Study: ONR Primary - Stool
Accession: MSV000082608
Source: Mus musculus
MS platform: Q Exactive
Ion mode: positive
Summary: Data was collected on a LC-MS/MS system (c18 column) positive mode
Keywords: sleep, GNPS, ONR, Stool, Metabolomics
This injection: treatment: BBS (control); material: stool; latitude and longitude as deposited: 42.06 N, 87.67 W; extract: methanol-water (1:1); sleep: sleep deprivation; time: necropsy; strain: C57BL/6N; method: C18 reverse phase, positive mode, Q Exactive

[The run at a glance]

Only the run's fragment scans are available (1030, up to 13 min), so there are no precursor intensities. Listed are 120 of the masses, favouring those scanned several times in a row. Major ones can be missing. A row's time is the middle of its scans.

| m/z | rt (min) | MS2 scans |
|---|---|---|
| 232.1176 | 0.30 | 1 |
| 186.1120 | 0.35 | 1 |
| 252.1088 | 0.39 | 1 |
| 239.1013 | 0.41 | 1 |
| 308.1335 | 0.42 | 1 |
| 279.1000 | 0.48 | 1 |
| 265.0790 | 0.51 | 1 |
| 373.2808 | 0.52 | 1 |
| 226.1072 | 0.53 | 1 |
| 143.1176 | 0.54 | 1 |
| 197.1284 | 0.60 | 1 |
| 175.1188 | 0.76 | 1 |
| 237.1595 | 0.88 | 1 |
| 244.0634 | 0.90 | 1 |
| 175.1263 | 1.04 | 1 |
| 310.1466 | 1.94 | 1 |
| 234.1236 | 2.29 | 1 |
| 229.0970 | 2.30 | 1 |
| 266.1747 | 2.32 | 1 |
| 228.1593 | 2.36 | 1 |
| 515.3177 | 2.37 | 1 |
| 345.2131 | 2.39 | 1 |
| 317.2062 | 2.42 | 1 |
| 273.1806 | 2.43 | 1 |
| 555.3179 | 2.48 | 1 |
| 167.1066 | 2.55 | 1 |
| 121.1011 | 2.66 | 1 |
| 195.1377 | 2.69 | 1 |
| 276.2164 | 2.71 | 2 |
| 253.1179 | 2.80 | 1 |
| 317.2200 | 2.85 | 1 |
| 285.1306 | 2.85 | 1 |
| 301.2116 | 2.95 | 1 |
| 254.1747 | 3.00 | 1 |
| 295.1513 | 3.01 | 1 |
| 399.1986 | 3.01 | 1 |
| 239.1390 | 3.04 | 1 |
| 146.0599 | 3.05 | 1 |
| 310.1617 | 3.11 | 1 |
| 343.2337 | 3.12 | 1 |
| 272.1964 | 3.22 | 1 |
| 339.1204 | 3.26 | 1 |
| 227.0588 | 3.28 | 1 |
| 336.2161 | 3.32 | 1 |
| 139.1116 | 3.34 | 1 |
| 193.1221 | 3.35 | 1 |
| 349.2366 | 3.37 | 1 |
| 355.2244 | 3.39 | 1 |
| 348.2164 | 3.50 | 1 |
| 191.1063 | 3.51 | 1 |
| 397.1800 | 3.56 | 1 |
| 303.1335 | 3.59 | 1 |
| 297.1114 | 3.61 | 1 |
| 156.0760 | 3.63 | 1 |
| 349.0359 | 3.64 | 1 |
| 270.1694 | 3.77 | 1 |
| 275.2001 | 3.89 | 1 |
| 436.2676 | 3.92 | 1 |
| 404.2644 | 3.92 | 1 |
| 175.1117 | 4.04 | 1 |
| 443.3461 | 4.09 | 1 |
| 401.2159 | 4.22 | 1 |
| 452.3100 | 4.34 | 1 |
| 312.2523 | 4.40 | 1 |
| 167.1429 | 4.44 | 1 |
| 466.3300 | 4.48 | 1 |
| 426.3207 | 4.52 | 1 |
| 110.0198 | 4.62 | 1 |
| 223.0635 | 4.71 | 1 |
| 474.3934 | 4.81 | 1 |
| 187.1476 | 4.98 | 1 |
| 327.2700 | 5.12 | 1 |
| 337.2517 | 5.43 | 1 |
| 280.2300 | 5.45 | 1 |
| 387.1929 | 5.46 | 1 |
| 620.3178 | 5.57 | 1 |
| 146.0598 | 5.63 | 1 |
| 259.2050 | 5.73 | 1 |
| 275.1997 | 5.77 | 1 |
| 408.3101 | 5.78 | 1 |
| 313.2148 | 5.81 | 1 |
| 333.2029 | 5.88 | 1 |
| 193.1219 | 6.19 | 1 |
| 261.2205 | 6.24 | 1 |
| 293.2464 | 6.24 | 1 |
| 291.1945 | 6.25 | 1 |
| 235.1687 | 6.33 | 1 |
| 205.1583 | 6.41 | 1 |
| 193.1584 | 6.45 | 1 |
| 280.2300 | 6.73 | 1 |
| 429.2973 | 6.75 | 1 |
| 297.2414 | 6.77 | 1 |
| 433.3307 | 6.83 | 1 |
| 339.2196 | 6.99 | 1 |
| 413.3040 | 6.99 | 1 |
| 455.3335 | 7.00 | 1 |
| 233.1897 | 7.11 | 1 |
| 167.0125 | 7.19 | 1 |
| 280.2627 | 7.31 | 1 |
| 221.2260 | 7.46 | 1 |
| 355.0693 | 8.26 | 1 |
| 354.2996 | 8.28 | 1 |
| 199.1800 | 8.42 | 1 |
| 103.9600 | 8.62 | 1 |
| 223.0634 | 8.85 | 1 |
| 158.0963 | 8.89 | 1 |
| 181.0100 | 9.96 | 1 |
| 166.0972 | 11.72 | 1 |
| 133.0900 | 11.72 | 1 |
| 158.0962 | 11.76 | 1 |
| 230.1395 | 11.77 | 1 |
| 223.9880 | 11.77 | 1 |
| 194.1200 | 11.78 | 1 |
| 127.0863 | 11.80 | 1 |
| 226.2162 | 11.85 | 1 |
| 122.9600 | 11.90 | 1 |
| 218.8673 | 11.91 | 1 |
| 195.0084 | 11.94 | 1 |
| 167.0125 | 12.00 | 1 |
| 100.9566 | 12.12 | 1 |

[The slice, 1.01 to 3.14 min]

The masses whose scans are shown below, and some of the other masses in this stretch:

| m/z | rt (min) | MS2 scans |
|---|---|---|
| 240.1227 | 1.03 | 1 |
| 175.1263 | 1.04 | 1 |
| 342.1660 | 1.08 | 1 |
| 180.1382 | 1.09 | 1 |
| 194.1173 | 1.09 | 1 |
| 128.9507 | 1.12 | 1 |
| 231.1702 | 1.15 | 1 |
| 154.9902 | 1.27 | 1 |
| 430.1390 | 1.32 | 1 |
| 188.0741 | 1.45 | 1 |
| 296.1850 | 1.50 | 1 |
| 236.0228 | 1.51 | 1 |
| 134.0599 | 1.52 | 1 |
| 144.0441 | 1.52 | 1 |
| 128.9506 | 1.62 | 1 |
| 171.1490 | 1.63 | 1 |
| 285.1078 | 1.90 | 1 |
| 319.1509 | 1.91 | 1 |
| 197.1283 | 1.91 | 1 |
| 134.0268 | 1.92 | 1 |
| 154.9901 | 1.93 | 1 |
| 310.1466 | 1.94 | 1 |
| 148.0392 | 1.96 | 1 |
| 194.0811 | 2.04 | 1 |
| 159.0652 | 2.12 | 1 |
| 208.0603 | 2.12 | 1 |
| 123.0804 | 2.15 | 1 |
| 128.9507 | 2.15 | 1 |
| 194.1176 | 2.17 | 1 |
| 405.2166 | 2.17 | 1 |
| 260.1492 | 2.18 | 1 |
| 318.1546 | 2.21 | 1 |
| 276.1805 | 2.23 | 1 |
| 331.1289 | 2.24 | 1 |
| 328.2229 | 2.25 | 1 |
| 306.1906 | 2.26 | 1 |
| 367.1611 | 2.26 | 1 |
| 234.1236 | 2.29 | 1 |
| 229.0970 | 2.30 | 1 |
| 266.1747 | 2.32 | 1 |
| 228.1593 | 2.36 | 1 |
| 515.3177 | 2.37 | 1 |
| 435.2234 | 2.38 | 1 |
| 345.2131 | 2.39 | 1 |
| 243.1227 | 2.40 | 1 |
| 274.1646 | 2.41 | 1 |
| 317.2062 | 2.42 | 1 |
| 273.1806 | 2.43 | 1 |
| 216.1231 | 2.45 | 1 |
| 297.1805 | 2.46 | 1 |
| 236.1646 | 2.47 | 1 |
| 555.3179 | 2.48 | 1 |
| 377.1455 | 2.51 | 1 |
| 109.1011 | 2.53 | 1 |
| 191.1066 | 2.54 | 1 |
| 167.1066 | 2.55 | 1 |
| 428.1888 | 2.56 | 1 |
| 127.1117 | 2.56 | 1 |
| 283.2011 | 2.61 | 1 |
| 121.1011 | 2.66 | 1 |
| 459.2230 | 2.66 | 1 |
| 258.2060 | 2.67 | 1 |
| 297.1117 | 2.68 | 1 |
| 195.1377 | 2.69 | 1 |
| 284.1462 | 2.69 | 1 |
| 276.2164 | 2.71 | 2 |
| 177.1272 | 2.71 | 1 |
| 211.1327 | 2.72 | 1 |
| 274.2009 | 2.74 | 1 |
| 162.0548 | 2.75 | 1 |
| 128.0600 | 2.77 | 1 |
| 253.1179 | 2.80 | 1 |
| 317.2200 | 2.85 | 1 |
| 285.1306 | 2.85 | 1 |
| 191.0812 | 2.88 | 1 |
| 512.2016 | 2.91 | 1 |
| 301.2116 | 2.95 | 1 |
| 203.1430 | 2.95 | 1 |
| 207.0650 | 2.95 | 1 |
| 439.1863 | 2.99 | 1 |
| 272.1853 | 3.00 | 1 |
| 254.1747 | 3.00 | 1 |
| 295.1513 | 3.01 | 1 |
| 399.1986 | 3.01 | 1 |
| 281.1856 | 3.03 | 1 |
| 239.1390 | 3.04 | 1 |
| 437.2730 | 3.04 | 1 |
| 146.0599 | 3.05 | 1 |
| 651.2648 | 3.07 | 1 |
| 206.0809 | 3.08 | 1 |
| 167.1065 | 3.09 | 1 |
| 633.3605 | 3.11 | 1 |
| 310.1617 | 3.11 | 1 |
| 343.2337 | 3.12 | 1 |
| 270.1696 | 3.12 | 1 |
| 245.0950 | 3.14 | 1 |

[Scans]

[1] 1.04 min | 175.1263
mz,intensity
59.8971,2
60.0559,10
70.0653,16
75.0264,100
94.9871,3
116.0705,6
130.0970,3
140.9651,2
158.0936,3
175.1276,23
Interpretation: Best ion formula, uncertain: C8H19N2S+. Estimated probability 0.72.
Peak formulas, by exact mass: 70.0653 C4H8N+ loss of C4H11NS; 75.0264 C3H7S+ loss of C5H12N2; 175.1276 C8H19N2S+ (precursor)

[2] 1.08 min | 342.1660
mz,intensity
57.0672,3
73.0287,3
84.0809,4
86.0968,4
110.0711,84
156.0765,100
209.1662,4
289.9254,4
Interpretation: Best ion formula, uncertain: C15H24N3O6+. A better scan would help confirm this. Estimated probability 0.70.
Peak formulas, by exact mass: 110.0711 C5H8N3+; 156.0765 C6H10N3O2+ loss of C9H14O4

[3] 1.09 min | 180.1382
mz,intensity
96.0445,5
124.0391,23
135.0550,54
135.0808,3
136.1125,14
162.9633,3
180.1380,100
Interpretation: Composition C11H18NO+; not identified further. A better scan would help confirm this.

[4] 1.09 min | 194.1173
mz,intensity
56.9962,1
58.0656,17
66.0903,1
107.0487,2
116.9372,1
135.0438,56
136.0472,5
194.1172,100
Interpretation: Tentatively (4-carboxyphenyl)methyl-trimethylazanium, C[N+](C)(C)Cc1ccc(C(=O)O)cc1 or a related isomer (C11H16NO2, [M]+). Estimated probability 0.52.
Possible structures for C11H16NO2 [M]+ (probability): (4-carboxyphenyl)methyl-trimethylazanium, C[N+](C)(C)Cc1ccc(C(=O)O)cc1, p=50%; (3-carboxyphenyl)methyl-trimethylazanium, C[N+](C)(C)Cc1cccc(C(=O)O)c1, p=6%; other, p=44%
Peak formulas, by exact mass: 58.0656 C3H8N+ loss of C8H8O2; 107.0487 C7H7O+ loss of C4H9NO; 135.0438 C8H7O2+ loss of C3H9N; 194.1172 C11H16NO2+ (precursor)

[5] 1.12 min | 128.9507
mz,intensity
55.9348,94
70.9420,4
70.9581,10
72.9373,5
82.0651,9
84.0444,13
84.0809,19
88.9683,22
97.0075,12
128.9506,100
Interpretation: Likely inorganic or metal-containing ion. Estimated probability 0.80.

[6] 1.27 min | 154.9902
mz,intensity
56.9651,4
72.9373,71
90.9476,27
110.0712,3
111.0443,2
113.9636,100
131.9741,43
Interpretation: Likely inorganic or metal-containing ion. Estimated probability 0.80.

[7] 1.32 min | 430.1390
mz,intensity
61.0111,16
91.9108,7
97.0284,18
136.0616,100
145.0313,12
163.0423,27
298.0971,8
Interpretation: Likely formula C16H23N5O7S ([M+H]+, ion C16H24N5O7S+). Estimated probability 0.89.
Possible structures for C16H23N5O7S [M+H]+ (probability): CSCC1OC(n2cnc3c(NC4OC(CO)C(O)C4O)ncnc32)C(O)C1O (in silico), p=20%; other, p=80%
Peak formulas, by exact mass: 61.0111 C2H5S+; 97.0284 C5H5O2+; 136.0616 C5H6N5+; 145.0313 C6H9O2S+; 163.0423 C6H11O3S+; 298.0971 C11H16N5O3S+ loss of C5H8O4

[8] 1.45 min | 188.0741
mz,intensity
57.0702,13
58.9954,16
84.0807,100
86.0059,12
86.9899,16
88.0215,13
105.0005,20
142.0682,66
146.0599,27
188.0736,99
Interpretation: Likely formula C8H13NO2S ([M+H]+, ion C8H14NO2S+). Estimated probability 0.89.
Possible structures for C8H13NO2S [M+H]+ (probability): 2-butan-2-yl-4,5-dihydro-1,3-thiazole-4-carboxylic acid, CCC(C)C1=NC(C(=O)O)CS1, p=34%; CCCCC1=NC(C(=O)O)CS1 (in silico), p=11%; other, p=55%
Peak formulas, by exact mass: 57.0702 C4H9+ loss of C4H5NO2S; 58.9954 C2H3S+ loss of C6H11NO2; 84.0807 C5H10N+ loss of C3H4O2S; 86.0059 C3H4NS+ loss of C5H10O2; 86.9899 C3H3OS+ loss of C5H11NO; 88.0215 C3H6NS+ loss of C5H8O2; 105.0005 C3H5O2S+ loss of C5H9N; 142.0682 C7H12NS+ loss of CH2O2; 188.0736 C8H14NO2S+ (precursor)

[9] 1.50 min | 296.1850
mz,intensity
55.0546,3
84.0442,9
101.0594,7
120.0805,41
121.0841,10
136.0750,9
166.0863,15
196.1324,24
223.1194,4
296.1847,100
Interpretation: Likely formula C16H25NO4 ([M+H]+, ion C16H26NO4+). A better scan would help confirm this. Estimated probability 0.73.
Peak formulas, by exact mass: 55.0546 C4H7+; 84.0442 C4H6NO+; 101.0594 C5H9O2+ loss of C11H17NO2; 120.0805 C8H10N+ loss of C8H16O4; 136.0750 C8H10NO+ loss of C8H16O3; 166.0863 C9H12NO2+ loss of C7H14O2; 196.1324 C11H18NO2+ loss of C5H8O2; 223.1194 C12H17NO3+•; 296.1847 C16H26NO4+ (precursor)

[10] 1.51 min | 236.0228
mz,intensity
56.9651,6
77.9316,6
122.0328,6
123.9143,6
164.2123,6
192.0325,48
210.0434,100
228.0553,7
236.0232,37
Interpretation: Likely calcium adduct ion: CaC9H10NO4+. Estimated probability 0.58.

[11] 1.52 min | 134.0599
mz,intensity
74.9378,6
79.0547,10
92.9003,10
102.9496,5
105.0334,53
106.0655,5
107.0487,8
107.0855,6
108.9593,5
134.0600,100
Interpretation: Likely formula C8H7NO ([M+H]+, ion C8H8NO+). Estimated probability 0.81.
Possible structures for C8H7NO [M+H]+ (probability): 2-Oxindole, O=C1Cc2ccccc2N1, p=23%; 1,4-dihydroisoindol-5-one, O=C1C=CC2=C(C=NC2)C1, p=4%; 5-cyclopropylidenepyridin-2-one, O=C1C=CC(=C2CC2)C=N1, p=3%; other, p=70%
Peak formulas, by exact mass: 79.0547 C6H7+ loss of C2HNO; 105.0334 C7H5O+ loss of CH3N; 106.0655 C7H8N+ loss of CO; 107.0487 C7H7O+ loss of HCN; 134.0600 C8H8NO+ (precursor)

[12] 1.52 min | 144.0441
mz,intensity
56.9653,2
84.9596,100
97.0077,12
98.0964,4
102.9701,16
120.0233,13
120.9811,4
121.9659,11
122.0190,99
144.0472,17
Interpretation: Best ion formula, uncertain: C9H6NO+. A better scan would help confirm this. Some main peaks are unassigned, so the spectrum may be mixed.

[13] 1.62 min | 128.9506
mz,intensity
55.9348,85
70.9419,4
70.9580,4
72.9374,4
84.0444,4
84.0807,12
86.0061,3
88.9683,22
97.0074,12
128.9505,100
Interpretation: Likely inorganic or metal-containing ion. Estimated probability 0.80.

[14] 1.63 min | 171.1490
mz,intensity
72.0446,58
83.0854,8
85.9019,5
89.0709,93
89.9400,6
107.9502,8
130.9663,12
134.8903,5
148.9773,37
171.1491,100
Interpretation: [M+H]+ of C9H18N2O; best candidate, uncertain: 3-Cyclohexyl-1,1-dimethylurea, CN(C)C(=O)NC1CCCCC1. Estimated probability 0.58.
Possible structures for C9H18N2O [M+H]+ (probability): 3-Cyclohexyl-1,1-dimethylurea, CN(C)C(=O)NC1CCCCC1, p=58%; other, p=42%
Peak formulas, by exact mass: 72.0446 C3H6NO+ loss of C6H13N; 83.0854 C6H11+ loss of C3H8N2O; 89.0709 C3H9N2O+ loss of C6H10; 171.1491 C9H19N2O+ (precursor)

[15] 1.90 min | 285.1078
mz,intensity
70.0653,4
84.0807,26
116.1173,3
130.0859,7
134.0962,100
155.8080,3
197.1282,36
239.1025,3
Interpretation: Ranked ion formulas (unconfirmed): C12H17N2O6+ 0.90. The first would be C12H16N2O6 as [M+H]+. Under C12H17N2O6+: fragment formulas: 197.1282 C10H17N2O2+, 134.0962 C9H12N+, 130.0859 C6H12NO2+, 84.0807 C5H10N+.

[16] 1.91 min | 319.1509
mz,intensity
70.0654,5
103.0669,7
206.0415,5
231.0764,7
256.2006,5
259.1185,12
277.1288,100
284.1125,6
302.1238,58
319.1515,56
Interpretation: Best ion formula, uncertain: C14H19N6O3+. Estimated probability 0.77.
Peak formulas, by exact mass: 70.0654 C4H8N+; 231.0764 C12H11N2O3+ loss of C2H8N4; 259.1185 C13H15N4O2+ loss of CH4N2O; 277.1288 C13H17N4O3+ loss of CH2N2; 284.1125 C14H14N5O2+ loss of H2O + NH3; 302.1238 C14H16N5O3+ loss of NH3; 319.1515 C14H19N6O3+ (precursor)

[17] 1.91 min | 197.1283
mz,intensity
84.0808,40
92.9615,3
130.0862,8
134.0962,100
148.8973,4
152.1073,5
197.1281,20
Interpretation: Likely alpha-Amino-1H-pyrrole-1-hexanoic acid, NC(CCCCn1cccc1)C(=O)O (C10H16N2O2, [M+H]+). Estimated probability 0.71.
Possible structures for C10H16N2O2 [M+H]+ (probability): alpha-Amino-1H-pyrrole-1-hexanoic acid, NC(CCCCn1cccc1)C(=O)O, p=71%; other, p=29%
Peak formulas, by exact mass: 84.0808 C5H10N+ loss of C5H7NO2; 130.0862 C6H12NO2+ (*CCCCC(N)C(=O)O); 134.0962 C9H12N+ loss of CH5NO2; 152.1073 C9H14NO+ loss of CH3NO; 197.1281 C10H17N2O2+ (precursor)

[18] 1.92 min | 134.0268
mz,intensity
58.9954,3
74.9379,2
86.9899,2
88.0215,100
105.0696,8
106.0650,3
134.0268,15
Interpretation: Likely Thiazolidine-4-carboxylic acid, O=C(O)C1CSCN1 (C4H7NO2S, [M+H]+). Estimated probability 0.84.
Possible structures for C4H7NO2S [M+H]+ (probability): Thiazolidine-4-carboxylic acid, O=C(O)C1CSCN1, p=84%; other, p=16%
Peak formulas, by exact mass: 88.0215 C3H6NS+ loss of CH2O2; 134.0268 C4H8NO2S+ (precursor)

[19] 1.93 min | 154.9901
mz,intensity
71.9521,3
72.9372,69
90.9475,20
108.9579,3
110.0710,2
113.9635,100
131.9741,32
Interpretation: Likely inorganic or metal-containing ion. Estimated probability 0.80.

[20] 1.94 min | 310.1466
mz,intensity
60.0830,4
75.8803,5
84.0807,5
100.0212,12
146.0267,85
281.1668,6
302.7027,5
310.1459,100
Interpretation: Best ion formula, uncertain: C16H24NO3S+. A better scan would help confirm this. Estimated probability 0.76.
Peak formulas, by exact mass: 84.0807 C5H10N+; 100.0212 C4H6NS+; 146.0267 C5H8NO2S+ loss of C11H16O; 310.1459 C16H24NO3S+ (precursor)

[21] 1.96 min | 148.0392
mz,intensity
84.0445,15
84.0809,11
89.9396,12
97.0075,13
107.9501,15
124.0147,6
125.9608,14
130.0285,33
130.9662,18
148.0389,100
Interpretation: Composition C8H6NO2+; not identified further. A better scan would help confirm this.

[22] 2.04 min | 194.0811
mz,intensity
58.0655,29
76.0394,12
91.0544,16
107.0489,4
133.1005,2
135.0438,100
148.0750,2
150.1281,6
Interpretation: Best ion formula, uncertain: C10H12NO3+. A better scan would help confirm this. Estimated probability 0.84.
Peak formulas, by exact mass: 58.0655 C3H8N+ loss of C7H4O3; 76.0394 C2H6NO2+ loss of C8H6O; 91.0544 C7H7+ loss of C3H5NO3; 135.0438 C8H7O2+ loss of C2H5NO

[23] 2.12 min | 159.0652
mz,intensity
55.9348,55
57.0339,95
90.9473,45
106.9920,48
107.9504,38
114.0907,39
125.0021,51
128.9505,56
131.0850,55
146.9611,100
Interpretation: Best ion formula, uncertain: C7H11O4+. A better scan would help confirm this.

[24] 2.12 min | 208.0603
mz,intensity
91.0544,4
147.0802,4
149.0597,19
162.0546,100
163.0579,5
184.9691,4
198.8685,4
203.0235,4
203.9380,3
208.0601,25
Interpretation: Likely formula C10H9NO4 ([M+H]+, ion C10H10NO4+). Estimated probability 0.89.
Peak formulas, by exact mass: 91.0544 C7H7+ loss of C3H3NO4; 149.0597 C9H9O2+ loss of CHNO2; 162.0546 C9H8NO2+ loss of CH2O2; 208.0601 C10H10NO4+ (precursor)

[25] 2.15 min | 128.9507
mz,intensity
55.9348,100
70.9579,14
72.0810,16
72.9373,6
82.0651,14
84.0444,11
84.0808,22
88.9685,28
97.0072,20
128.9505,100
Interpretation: Likely inorganic or metal-containing ion. Estimated probability 0.80.

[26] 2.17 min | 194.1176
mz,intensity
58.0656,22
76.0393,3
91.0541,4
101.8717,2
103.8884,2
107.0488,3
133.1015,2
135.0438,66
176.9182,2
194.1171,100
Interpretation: Tentatively (4-carboxyphenyl)methyl-trimethylazanium, C[N+](C)(C)Cc1ccc(C(=O)O)cc1 or a related isomer (C11H16NO2, [M]+). Estimated probability 0.52.
Possible structures for C11H16NO2 [M]+ (probability): (4-carboxyphenyl)methyl-trimethylazanium, C[N+](C)(C)Cc1ccc(C(=O)O)cc1, p=49%; (3-carboxyphenyl)methyl-trimethylazanium, C[N+](C)(C)Cc1cccc(C(=O)O)c1, p=6%; other, p=45%
Peak formulas, by exact mass: 58.0656 C3H8N+ loss of C8H8O2; 76.0393 C2H6NO2+ loss of C9H10; 91.0541 C7H7+ loss of C4H9NO2; 107.0488 C7H7O+ loss of C4H9NO; 135.0438 C8H7O2+ loss of C3H9N; 194.1171 C11H16NO2+ (precursor)

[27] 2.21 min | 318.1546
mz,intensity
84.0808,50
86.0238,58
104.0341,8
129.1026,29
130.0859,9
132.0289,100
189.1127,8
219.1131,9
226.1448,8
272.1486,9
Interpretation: Low-mass fragments fit 130.0859 C6H12NO2+, 129.1026 C6H13N2O+, 104.0341 C3H6NO3+, 86.0238 C3H4NO2+, 84.0808 C5H10N+.

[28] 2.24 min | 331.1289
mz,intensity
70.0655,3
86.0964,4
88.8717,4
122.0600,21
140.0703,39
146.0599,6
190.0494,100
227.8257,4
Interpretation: Low-mass fragments fit 140.0703 C7H10NO2+, 122.0600 C7H8NO+. Ranked ion formulas (unconfirmed): C17H19N2O5+ 0.45.

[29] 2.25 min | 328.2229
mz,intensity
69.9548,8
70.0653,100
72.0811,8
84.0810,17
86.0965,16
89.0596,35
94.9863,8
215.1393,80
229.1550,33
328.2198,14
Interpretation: Likely formula C16H29N3O4 ([M+H]+, ion C16H30N3O4+). Estimated probability 0.96.
Possible structures for C16H29N3O4 [M+H]+ (probability): Diprotin B, CC(C)CC(NC(=O)C1CCCN1C(=O)C(N)C(C)C)C(=O)O, p=18%; CCC(C)C(NC(=O)C1CCCN1C(=O)C(N)C(C)C)C(=O)O, p=12%; Ile-Pro-Val, CCC(C)C(N)C(=O)N1CCCC1C(=O)NC(C(=O)O)C(C)C, p=11%; Leu-Pro-Val, CC(C)CC(N)C(=O)N1CCCC1C(=O)NC(C(=O)O)C(C)C, p=4%; other, p=55%
Peak formulas, by exact mass: 70.0653 C4H8N+; 72.0811 C4H10N+; 84.0810 C5H10N+; 86.0965 C5H12N+; 215.1393 C10H19N2O3+ loss of C6H11NO; 229.1550 C11H21N2O3+ loss of C5H9NO; 328.2198 C16H30N3O4+ (precursor)

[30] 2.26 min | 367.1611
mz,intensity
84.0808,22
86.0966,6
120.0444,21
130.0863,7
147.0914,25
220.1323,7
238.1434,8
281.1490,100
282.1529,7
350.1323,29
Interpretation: Best ion formula, uncertain: C16H23N4O6+. A better scan would help confirm this. Estimated probability 0.79.
Peak formulas, by exact mass: 84.0808 C5H10N+; 86.0966 C5H12N+; 120.0444 C7H6NO+; 130.0863 C6H12NO2+; 147.0914 C9H11N2+; 220.1323 C13H18NO2+ loss of C3H5N3O4; 238.1434 C13H20NO3+ loss of C3H3N3O3; 281.1490 C14H21N2O4+ loss of C2H2N2O2

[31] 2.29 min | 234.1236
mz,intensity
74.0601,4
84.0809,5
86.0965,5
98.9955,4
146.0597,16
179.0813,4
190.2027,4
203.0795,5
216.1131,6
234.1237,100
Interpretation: Best ion formula, uncertain: C12H16N3O2+. Estimated probability 0.77.
Peak formulas, by exact mass: 74.0601 C3H8NO+ loss of C9H8N2O; 84.0809 C5H10N+ loss of C7H6N2O2; 86.0965 C5H12N+ loss of C7H4N2O2; 146.0597 C9H8NO+ loss of C3H8N2O; 179.0813 C9H11N2O2+ loss of C3H5N; 216.1131 C12H14N3O+ loss of H2O; 234.1237 C12H16N3O2+ (precursor)

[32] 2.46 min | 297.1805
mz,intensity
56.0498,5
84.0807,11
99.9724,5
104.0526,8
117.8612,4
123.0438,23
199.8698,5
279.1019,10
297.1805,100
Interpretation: Likely formula C15H24N2O4 ([M+H]+, ion C15H25N2O4+). A better scan would help confirm this. Estimated probability 0.78.
Peak formulas, by exact mass: 56.0498 C3H6N+; 84.0807 C5H10N+; 123.0438 C7H7O2+ loss of C8H18N2O2; 297.1805 C15H25N2O4+ (precursor)

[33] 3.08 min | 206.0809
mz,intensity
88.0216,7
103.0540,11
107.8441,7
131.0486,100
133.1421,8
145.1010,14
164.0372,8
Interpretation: Best ion formula, uncertain: C11H12NO3+. Estimated probability 0.63.
Peak formulas, by exact mass: 103.0540 C8H7+ loss of C3H5NO3; 131.0486 C9H7O+ loss of C2H5NO2

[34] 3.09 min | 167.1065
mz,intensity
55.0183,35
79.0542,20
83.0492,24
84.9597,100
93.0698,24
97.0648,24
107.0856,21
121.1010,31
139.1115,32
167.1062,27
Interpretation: Composition C10H15O2+; not identified further. Estimated probability 0.99.
Peak formulas, by exact mass: 55.0183 C3H3O+ loss of C7H12O; 79.0542 C6H7+ loss of C4H8O2; 83.0492 C5H7O+ loss of C5H8O; 93.0698 C7H9+ loss of C3H6O2; 97.0648 C6H9O+ loss of C4H6O; 107.0856 C8H11+ loss of C2H4O2; 121.1010 C9H13+ loss of CH2O2; 139.1115 C9H15O+ loss of CO; 167.1062 C10H15O2+ (precursor)

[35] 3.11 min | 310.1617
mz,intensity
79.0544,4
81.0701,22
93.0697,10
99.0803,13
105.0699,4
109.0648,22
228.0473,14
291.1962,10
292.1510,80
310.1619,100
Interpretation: Likely formula C14H25NO5 ([M+Na]+, ion C14H25NNaO5+). This ion alone may not settle the call. Estimated probability 0.89.
Peak formulas, by exact mass: 79.0544 C6H7+; 81.0701 C6H9+; 93.0697 C7H9+; 99.0803 C6H11O+; 105.0699 C8H9+; 109.0648 C7H9O+; 292.1510 C14H23NNaO4+ loss of H2O; 310.1619 C14H25NNaO5+ (precursor)

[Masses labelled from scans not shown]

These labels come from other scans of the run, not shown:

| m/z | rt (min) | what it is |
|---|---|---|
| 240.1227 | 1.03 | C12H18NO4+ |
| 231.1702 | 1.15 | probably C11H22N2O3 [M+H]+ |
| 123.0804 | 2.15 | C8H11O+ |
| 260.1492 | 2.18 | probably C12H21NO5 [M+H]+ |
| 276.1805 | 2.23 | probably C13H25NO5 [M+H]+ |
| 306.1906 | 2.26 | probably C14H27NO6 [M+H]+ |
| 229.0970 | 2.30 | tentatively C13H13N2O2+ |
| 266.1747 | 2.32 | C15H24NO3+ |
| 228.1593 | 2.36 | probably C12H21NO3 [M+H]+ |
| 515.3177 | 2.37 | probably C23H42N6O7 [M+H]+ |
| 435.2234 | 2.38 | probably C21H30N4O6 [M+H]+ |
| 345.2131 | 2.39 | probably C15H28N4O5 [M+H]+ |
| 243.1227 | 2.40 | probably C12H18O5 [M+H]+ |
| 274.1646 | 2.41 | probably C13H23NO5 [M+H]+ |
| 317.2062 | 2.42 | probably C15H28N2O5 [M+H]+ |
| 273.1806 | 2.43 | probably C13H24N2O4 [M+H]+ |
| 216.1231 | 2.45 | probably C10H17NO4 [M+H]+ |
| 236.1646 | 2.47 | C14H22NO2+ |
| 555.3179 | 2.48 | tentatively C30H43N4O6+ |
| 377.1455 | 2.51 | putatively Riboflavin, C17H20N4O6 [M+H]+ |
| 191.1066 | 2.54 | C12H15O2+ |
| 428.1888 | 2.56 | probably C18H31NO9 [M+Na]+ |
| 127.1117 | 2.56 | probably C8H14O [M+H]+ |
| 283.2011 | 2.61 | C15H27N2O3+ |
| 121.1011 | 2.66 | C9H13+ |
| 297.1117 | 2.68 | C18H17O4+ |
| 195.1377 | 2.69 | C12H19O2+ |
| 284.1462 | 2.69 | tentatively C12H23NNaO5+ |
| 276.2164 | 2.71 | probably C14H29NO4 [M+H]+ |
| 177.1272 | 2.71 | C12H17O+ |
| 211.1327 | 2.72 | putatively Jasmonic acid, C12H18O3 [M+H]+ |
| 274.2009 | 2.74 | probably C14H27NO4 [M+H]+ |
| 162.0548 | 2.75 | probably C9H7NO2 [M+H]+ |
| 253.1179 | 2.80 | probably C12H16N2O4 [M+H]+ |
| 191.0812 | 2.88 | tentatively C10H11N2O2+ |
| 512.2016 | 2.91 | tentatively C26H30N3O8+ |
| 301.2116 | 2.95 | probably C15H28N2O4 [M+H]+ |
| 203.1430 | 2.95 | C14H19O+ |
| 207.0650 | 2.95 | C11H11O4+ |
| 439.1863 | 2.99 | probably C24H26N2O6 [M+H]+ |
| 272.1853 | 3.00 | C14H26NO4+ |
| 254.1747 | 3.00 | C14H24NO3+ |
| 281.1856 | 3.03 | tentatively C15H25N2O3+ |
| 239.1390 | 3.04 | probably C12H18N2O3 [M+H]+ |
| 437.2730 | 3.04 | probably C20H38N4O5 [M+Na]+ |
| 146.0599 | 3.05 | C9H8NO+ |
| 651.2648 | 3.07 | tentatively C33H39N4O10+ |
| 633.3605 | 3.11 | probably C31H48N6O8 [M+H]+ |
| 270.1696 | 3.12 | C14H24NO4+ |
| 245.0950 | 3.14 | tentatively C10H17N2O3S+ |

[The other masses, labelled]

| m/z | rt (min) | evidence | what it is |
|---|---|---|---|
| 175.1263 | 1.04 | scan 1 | tentatively C8H19N2S+ |
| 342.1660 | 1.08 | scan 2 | tentatively C15H24N3O6+ |
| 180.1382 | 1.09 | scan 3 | probably C11H18NO+ |
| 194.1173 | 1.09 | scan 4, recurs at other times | tentatively (4-carboxyphenyl)methyl-trimethylazanium or an isomer, C11H16NO2 [M]+, usually a lab contaminant (perhaps background, or a peak's tail) |
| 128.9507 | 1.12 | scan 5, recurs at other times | probably an inorganic or metal-containing ion (perhaps background, or a peak's tail) |
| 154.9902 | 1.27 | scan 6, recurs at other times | probably an inorganic or metal-containing ion (perhaps background, or a peak's tail) |
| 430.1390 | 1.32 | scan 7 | probably C16H23N5O7S [M+H]+ |
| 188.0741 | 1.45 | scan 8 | probably C8H13NO2S [M+H]+ |
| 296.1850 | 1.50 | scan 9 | probably C16H25NO4 [M+H]+ |
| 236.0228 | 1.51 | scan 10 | probably a calcium adduct ion |
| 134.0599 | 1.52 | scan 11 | probably C8H7NO [M+H]+ |
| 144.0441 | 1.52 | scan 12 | tentatively C9H6NO+ (the spectrum may be mixed) |
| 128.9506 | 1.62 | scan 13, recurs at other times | probably an inorganic or metal-containing ion (perhaps background, or a peak's tail) |
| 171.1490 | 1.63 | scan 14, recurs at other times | tentatively 3-Cyclohexyl-1,1-dimethylurea, C9H18N2O [M+H]+ (perhaps background, or a peak's tail) |
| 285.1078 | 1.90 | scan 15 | unknown |
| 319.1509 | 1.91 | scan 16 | tentatively C14H19N6O3+ |
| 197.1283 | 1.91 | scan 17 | likely alpha-Amino-1H-pyrrole-1-hexanoic acid, C10H16N2O2 [M+H]+ |
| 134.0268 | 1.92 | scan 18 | likely Thiazolidine-4-carboxylic acid, C4H7NO2S [M+H]+ |
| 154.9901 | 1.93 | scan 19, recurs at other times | probably an inorganic or metal-containing ion (perhaps background, or a peak's tail) |
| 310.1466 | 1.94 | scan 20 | tentatively C16H24NO3S+ |
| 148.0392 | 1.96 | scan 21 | probably C8H6NO2+ |
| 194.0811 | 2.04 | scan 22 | tentatively C10H12NO3+ |
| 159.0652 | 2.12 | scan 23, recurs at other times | tentatively C7H11O4+ (perhaps background, or a peak's tail) |
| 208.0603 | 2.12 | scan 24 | probably C10H9NO4 [M+H]+ |
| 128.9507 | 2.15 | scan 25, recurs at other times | probably an inorganic or metal-containing ion (perhaps background, or a peak's tail) |
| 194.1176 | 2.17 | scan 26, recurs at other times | tentatively (4-carboxyphenyl)methyl-trimethylazanium or an isomer, C11H16NO2 [M]+, usually a lab contaminant (perhaps background, or a peak's tail) |
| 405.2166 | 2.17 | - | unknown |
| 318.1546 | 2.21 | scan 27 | unknown |
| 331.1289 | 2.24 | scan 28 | unknown |
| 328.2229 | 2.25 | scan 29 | probably C16H29N3O4 [M+H]+ |
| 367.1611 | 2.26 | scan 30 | tentatively C16H23N4O6+ |
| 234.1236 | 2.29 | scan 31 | tentatively C12H16N3O2+ |
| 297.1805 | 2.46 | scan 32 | probably C15H24N2O4 [M+H]+ |
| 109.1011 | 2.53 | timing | probably [M+H-H2O]+ of the molecule that gives 127.1117 (C8H14O) |
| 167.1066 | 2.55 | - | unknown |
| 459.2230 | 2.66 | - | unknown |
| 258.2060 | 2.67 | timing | probably [M+H-H2O]+ of the molecule that gives 276.2164 (C14H29NO4) |
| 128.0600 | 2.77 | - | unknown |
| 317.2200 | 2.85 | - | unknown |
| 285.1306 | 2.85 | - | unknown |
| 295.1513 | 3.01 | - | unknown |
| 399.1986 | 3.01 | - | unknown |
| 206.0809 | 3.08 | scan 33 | tentatively C11H12NO3+ |
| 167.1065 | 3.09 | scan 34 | C10H15O2+ |
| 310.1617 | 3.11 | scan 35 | probably C14H25NO5 [M+Na]+ |
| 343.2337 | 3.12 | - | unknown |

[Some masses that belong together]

- At 2.56 min, 2 masses probably come from one molecule, C8H14O: 127.1117 [M+H]+ and 109.1011 [M+H-H2O]+.
- At 2.71 min, 2 masses probably come from one molecule, C14H29NO4: 276.2164 [M+H]+ and 258.2060 [M+H-H2O]+.